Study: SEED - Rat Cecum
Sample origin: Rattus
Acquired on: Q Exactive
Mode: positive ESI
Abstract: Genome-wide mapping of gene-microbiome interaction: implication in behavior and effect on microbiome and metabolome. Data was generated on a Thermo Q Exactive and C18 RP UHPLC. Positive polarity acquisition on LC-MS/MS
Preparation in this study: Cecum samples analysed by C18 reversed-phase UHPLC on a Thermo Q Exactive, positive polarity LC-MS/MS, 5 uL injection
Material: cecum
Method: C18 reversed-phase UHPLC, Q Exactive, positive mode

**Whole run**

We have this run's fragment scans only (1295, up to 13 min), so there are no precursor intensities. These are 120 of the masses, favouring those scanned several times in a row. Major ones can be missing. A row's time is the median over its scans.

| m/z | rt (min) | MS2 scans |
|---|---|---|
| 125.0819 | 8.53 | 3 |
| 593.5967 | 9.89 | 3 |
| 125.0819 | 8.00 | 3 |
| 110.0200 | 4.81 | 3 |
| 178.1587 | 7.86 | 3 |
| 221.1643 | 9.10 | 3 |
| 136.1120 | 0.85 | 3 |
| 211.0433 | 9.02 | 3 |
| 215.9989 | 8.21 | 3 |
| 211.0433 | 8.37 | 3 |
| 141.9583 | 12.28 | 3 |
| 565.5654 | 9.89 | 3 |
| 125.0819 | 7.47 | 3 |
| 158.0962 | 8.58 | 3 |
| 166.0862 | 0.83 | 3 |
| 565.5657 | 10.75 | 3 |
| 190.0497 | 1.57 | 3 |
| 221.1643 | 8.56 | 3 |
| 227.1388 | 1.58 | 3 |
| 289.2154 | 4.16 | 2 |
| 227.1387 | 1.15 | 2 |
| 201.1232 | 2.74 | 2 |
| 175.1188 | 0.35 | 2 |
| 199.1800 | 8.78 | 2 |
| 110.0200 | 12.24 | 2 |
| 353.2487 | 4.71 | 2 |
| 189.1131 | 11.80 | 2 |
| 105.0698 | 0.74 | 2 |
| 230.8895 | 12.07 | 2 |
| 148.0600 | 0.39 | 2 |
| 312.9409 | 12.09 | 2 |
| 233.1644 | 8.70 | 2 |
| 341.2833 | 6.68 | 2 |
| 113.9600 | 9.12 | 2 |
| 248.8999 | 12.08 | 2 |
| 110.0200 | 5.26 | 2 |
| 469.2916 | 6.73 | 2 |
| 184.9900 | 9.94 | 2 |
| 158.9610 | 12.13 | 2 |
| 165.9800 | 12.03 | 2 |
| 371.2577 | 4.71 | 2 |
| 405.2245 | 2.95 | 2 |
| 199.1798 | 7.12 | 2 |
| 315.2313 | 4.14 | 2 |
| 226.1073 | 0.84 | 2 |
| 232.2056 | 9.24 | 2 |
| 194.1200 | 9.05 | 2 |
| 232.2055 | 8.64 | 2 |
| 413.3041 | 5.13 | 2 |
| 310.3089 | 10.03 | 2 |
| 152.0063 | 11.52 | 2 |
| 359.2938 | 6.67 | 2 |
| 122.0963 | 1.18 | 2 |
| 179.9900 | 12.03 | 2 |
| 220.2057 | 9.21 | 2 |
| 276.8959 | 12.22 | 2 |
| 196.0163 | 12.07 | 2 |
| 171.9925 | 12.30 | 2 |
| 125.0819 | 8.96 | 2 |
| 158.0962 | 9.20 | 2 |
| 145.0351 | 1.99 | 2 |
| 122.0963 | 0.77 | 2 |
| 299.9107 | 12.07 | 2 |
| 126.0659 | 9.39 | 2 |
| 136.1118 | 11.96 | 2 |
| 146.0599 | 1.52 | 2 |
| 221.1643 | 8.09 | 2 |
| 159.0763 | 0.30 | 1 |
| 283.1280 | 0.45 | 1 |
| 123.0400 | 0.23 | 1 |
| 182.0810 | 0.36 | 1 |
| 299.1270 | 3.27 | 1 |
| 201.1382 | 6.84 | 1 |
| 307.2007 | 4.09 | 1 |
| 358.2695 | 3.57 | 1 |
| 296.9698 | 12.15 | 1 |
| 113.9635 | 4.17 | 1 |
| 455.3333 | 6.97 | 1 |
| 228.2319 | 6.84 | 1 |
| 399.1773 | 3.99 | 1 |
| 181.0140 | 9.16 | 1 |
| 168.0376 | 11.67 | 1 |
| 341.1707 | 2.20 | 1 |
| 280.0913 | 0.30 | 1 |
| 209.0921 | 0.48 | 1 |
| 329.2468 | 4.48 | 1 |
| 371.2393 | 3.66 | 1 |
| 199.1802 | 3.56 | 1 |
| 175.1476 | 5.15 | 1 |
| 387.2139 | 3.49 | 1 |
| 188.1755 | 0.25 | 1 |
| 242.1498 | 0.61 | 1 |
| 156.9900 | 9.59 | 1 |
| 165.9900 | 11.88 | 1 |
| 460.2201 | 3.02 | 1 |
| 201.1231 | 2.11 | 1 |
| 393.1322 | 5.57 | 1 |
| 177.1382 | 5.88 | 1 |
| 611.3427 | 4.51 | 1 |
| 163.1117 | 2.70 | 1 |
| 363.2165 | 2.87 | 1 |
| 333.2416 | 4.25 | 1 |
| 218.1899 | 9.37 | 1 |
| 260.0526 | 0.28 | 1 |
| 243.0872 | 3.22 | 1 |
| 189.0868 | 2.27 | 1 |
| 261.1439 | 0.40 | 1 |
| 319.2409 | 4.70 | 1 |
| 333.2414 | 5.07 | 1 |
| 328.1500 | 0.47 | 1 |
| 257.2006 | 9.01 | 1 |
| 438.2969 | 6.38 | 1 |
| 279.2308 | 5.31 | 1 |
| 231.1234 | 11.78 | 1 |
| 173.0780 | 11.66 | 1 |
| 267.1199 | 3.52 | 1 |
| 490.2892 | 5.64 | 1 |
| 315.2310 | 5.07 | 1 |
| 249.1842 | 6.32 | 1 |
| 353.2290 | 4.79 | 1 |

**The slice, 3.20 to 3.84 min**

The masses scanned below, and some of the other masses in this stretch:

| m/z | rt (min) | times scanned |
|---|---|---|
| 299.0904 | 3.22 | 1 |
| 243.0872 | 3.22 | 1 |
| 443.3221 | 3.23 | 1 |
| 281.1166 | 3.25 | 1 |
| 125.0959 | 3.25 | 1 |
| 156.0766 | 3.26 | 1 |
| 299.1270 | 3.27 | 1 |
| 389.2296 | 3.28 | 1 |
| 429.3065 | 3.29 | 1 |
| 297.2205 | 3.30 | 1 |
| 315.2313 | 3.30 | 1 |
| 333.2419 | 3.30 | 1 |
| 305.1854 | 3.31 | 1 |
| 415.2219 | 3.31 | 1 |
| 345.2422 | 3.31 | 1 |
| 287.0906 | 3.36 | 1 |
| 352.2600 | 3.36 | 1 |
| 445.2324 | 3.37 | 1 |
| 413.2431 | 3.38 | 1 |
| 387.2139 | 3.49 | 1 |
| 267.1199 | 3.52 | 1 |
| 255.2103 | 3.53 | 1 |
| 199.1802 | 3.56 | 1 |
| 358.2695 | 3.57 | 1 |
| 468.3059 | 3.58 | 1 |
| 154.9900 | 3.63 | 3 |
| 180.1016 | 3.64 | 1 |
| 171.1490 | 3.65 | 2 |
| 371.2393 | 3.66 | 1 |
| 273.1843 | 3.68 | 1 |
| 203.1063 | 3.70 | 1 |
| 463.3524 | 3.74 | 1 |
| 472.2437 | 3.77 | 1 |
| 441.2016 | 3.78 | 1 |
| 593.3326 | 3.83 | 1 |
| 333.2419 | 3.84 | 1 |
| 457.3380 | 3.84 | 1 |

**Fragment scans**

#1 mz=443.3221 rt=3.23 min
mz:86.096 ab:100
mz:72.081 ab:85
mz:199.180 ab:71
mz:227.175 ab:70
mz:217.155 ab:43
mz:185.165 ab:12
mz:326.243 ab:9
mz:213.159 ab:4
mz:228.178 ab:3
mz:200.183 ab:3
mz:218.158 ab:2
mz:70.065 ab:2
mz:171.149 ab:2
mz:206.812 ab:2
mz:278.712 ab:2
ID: C22H43N4O5+; most likely C22H42N4O5 as [M+H]+. No structure assigned.
Peaks:
- 326.243: C17H32N3O3+
- 227.175: C12H23N2O2+
- 217.155: C10H21N2O3+
- 213.159: C11H21N2O2+
- 199.180: C11H23N2O+
- 185.165: C10H21N2O+
- 86.096: C5H12N+
- 72.081: C4H10N+

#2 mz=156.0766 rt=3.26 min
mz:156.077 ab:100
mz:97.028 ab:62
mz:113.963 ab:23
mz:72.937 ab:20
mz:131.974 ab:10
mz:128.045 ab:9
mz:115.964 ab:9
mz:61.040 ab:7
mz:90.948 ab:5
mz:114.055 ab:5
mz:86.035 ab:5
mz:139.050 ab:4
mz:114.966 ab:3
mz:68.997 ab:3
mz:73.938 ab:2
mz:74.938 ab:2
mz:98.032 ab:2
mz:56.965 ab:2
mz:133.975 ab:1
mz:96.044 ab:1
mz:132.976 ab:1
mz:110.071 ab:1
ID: C6H10N3O2+; most likely C6H9N3O2 as [M+H]+. No structure assigned.
Structure candidates for C6H9N3O2 [M+H]+, most likely first:
- 5-ethyl-2-imino-1,3-diazinane-4,6-dione, CCC1C(=O)NC(=N)NC1=O 34%
- 2-amino-3,5,6,7a-tetrahydrofuro[2,3-d]pyrimidin-4-ol, NC1=NC2OCCC2=C(O)N1 4%
- not listed 62%
Peaks:
- 156.077: C6H10N3O2+ (precursor)
- 139.050: C6H7N2O2+
- 128.045: C4H6N3O2+
- 114.055: C5H8NO2+
- 97.028: C5H5O2+
- 68.997: C3HO2+

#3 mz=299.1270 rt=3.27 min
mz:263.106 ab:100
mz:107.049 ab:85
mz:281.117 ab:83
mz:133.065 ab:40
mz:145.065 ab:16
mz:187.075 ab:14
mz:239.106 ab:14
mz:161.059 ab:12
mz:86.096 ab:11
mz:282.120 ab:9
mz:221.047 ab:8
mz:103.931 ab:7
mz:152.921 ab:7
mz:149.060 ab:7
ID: Neutral losses: H2O to 281.117, 2 H2O to 263.106, C2H4O2 to 239.106. Small ions: 107.049 C7H7O+, 86.096 C5H12N+.

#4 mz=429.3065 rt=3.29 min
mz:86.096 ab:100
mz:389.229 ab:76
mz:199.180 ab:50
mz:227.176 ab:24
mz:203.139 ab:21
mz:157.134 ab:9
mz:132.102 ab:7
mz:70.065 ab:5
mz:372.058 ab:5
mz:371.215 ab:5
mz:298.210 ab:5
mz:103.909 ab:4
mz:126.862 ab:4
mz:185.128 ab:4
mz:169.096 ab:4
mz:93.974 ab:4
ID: C21H41N4O5+; most likely C21H40N4O5 as [M+H]+. No structure assigned.
Peaks:
- 227.176: C12H23N2O2+
- 203.139: C9H19N2O3+
- 199.180: C11H23N2O+
- 185.128: C9H17N2O2+
- 169.096: C8H13N2O2+
- 157.134: C8H17N2O+
- 132.102: C6H14NO2+
- 86.096: C5H12N+
- 70.065: C4H8N+

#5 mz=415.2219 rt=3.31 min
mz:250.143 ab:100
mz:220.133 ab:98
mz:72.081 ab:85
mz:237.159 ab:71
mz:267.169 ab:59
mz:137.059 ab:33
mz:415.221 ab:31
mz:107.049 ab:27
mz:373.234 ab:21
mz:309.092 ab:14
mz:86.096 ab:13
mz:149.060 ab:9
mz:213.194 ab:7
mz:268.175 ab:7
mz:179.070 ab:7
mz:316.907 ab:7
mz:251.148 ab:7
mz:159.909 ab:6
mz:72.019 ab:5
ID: C23H31N2O5+; most likely C23H30N2O5 as [M+H]+. No structure assigned.
Structure candidates for C23H30N2O5 [M+H]+, most likely first:
- COc1cc(CCC(=O)NCCCCNC(=O)CCc2ccc(O)cc2)ccc1O (in silico) 21%
- not listed 79%
Peaks:
- 415.221: C23H31N2O5+ (precursor)
- 267.169: C14H23N2O3+
- 250.143: C14H20NO3+
- 237.159: C13H21N2O2+
- 220.133: C13H18NO2+
- 179.070: C10H11O3+
- 149.060: C9H9O2+
- 137.059: C8H9O2+
- 107.049: C7H7O+
- 86.096: C5H12N+
- 72.081: C4H10N+

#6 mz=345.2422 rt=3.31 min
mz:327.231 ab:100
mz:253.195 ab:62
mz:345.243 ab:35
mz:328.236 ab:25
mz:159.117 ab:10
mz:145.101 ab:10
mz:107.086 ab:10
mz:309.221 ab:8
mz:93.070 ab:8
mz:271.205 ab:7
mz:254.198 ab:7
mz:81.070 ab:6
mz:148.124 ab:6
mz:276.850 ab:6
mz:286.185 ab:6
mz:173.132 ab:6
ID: Ion formula C22H33O3+; adduct and structure open.
Peaks:
- 345.243: C22H33O3+ (precursor)
- 327.231: C22H31O2+
- 309.221: C22H29O+
- 271.205: C19H27O+
- 253.195: C19H25+
- 173.132: C13H17+
- 159.117: C12H15+
- 145.101: C11H13+
- 107.086: C8H11+
- 93.070: C7H9+
- 81.070: C6H9+

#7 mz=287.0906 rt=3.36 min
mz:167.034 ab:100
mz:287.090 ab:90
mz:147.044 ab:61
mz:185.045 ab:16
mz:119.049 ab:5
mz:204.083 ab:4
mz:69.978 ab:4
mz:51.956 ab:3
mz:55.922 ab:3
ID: [M+H]+ of C16H14O5, probably Sakuranetin, COc1cc(O)c2c(c1)OC(c1ccc(O)cc1)CC2=O.
Structure candidates for C16H14O5 [M+H]+, most likely first:
- Sakuranetin, COc1cc(O)c2c(c1)OC(c1ccc(O)cc1)CC2=O 73%
- not listed 27%
Peaks:
- 287.090: C16H15O5+ (precursor)
- 185.045: C8H9O5+
- 167.034: C8H7O4+
- 147.044: C9H7O2+
- 119.049: C8H7O+

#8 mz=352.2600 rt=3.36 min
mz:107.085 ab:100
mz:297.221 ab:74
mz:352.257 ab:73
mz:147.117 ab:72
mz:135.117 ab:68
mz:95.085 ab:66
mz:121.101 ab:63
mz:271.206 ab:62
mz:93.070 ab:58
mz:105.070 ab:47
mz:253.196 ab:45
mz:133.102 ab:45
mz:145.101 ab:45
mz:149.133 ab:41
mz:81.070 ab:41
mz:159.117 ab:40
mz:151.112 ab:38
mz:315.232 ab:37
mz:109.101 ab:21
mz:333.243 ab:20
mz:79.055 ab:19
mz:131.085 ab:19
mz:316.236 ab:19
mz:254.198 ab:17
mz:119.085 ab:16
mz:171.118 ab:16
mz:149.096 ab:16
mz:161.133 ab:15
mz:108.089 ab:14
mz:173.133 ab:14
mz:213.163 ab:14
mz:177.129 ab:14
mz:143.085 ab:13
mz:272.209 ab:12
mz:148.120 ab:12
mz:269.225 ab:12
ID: Small ions: 173.133 C13H17+, 161.133 C12H17+, 159.117 C12H15+, 149.133 C11H17+, 149.096 C10H13O+, 147.117 C11H15+, 145.101 C11H13+, 143.085 C11H11+, 135.117 C10H15+, 133.102 C10H13+, 131.085 C10H11+, 121.101 C9H13+, 119.085 C9H11+, 109.101 C8H13+, 107.085 C8H11+, 105.070 C8H9+, 95.085 C7H11+, 93.070 C7H9+, 81.070 C6H9+, 79.055 C6H7+.

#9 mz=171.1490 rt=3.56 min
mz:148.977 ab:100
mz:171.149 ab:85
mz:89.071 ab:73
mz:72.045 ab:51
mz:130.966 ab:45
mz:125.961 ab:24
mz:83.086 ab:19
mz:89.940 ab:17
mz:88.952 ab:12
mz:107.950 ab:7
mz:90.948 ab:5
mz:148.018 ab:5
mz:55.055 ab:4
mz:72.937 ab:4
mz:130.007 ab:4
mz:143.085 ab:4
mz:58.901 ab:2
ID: Tentative composition C9H19N2O+.

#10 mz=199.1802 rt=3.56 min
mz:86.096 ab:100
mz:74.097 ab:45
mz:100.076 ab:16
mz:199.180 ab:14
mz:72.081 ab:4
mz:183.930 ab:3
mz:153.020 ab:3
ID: Ion formula C11H23N2O+; adduct and structure open. This scan alone may not settle the call.
Peaks:
- 199.180: C11H23N2O+ (precursor)
- 100.076: C5H10NO+
- 86.096: C5H12N+
- 74.097: C4H12N+
- 72.081: C4H10N+

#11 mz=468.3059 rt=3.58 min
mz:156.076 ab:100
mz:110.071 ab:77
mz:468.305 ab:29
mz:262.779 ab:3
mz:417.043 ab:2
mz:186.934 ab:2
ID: Ion formula C24H42N3O6+; adduct and structure open. Class: Carboxylic acids and derivatives.
Peaks:
- 468.305: C24H42N3O6+ (precursor)
- 156.076: C6H10N3O2+
- 110.071: C5H8N3+

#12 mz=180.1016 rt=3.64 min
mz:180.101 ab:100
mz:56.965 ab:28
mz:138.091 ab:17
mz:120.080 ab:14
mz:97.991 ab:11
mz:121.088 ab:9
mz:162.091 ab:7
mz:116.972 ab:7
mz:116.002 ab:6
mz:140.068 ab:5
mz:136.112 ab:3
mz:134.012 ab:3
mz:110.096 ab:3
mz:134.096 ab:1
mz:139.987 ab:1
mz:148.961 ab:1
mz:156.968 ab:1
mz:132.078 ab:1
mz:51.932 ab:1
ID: Ion formula C10H14NO2+; adduct and structure open.

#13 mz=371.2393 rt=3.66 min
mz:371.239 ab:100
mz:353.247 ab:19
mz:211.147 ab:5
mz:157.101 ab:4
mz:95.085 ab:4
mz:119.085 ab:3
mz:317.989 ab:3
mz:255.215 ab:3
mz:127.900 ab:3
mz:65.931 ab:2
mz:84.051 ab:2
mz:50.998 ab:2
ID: Small ions: 157.101 C12H13+, 119.085 C9H11+, 95.085 C7H11+.

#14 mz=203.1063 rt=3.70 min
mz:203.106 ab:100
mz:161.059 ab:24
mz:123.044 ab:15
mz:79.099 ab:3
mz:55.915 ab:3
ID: C13H15O2+; most likely C13H14O2 as [M+H]+. No structure assigned.
Peaks:
- 203.106: C13H15O2+ (precursor)
- 161.059: C10H9O2+
- 123.044: C7H7O2+

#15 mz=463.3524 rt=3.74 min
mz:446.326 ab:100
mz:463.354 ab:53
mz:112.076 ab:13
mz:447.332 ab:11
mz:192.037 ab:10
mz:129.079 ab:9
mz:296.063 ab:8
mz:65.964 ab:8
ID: Tentative composition C27H47N2O4+.
Peaks:
- 463.354: C27H47N2O4+ (precursor)
- 446.326: C27H44NO4+
- 112.076: C6H10NO+

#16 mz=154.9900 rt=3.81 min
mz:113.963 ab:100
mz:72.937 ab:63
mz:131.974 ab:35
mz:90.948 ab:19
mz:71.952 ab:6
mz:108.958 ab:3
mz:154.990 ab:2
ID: Reads as inorganic or metal-containing ion.

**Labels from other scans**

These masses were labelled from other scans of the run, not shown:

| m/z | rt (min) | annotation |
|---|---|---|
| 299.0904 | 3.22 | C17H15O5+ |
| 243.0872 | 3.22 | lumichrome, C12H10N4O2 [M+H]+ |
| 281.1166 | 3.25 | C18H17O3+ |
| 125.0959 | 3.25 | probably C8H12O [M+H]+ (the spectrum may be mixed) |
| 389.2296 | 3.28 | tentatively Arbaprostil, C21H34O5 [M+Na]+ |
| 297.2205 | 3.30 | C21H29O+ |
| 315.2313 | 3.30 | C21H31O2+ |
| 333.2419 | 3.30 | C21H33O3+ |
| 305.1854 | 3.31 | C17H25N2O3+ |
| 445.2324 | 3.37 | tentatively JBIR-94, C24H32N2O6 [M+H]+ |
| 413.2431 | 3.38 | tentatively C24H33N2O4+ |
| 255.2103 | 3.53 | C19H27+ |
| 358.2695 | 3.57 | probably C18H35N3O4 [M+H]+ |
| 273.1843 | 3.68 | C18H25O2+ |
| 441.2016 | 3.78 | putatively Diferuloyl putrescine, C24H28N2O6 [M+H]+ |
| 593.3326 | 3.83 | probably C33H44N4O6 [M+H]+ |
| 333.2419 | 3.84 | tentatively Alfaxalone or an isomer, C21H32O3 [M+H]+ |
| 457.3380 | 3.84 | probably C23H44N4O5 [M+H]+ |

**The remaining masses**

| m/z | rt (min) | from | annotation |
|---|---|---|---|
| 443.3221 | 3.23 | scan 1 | probably C22H42N4O5 [M+H]+ |
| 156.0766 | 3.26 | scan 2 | probably C6H9N3O2 [M+H]+ |
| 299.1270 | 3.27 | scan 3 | unknown |
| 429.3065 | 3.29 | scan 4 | probably C21H40N4O5 [M+H]+ |
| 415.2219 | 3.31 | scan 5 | probably C23H30N2O5 [M+H]+ |
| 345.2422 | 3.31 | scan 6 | C22H33O3+ |
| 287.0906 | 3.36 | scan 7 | likely Sakuranetin, C16H14O5 [M+H]+ |
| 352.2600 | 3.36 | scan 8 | unknown |
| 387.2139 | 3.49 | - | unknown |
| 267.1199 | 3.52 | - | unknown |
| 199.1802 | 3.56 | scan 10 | probably C11H23N2O+ |
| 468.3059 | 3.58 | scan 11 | C24H42N3O6+ |
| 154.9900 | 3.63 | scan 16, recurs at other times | probably an inorganic or metal-containing ion (perhaps background, or a peak's tail) |
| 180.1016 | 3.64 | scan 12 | probably C10H14NO2+ |
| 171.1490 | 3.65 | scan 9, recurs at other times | tentatively C9H19N2O+ (perhaps background, or a peak's tail) |
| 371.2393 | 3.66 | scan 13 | unknown |
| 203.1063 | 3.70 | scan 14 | probably C13H14O2 [M+H]+ |
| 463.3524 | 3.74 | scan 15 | tentatively C27H47N2O4+ |
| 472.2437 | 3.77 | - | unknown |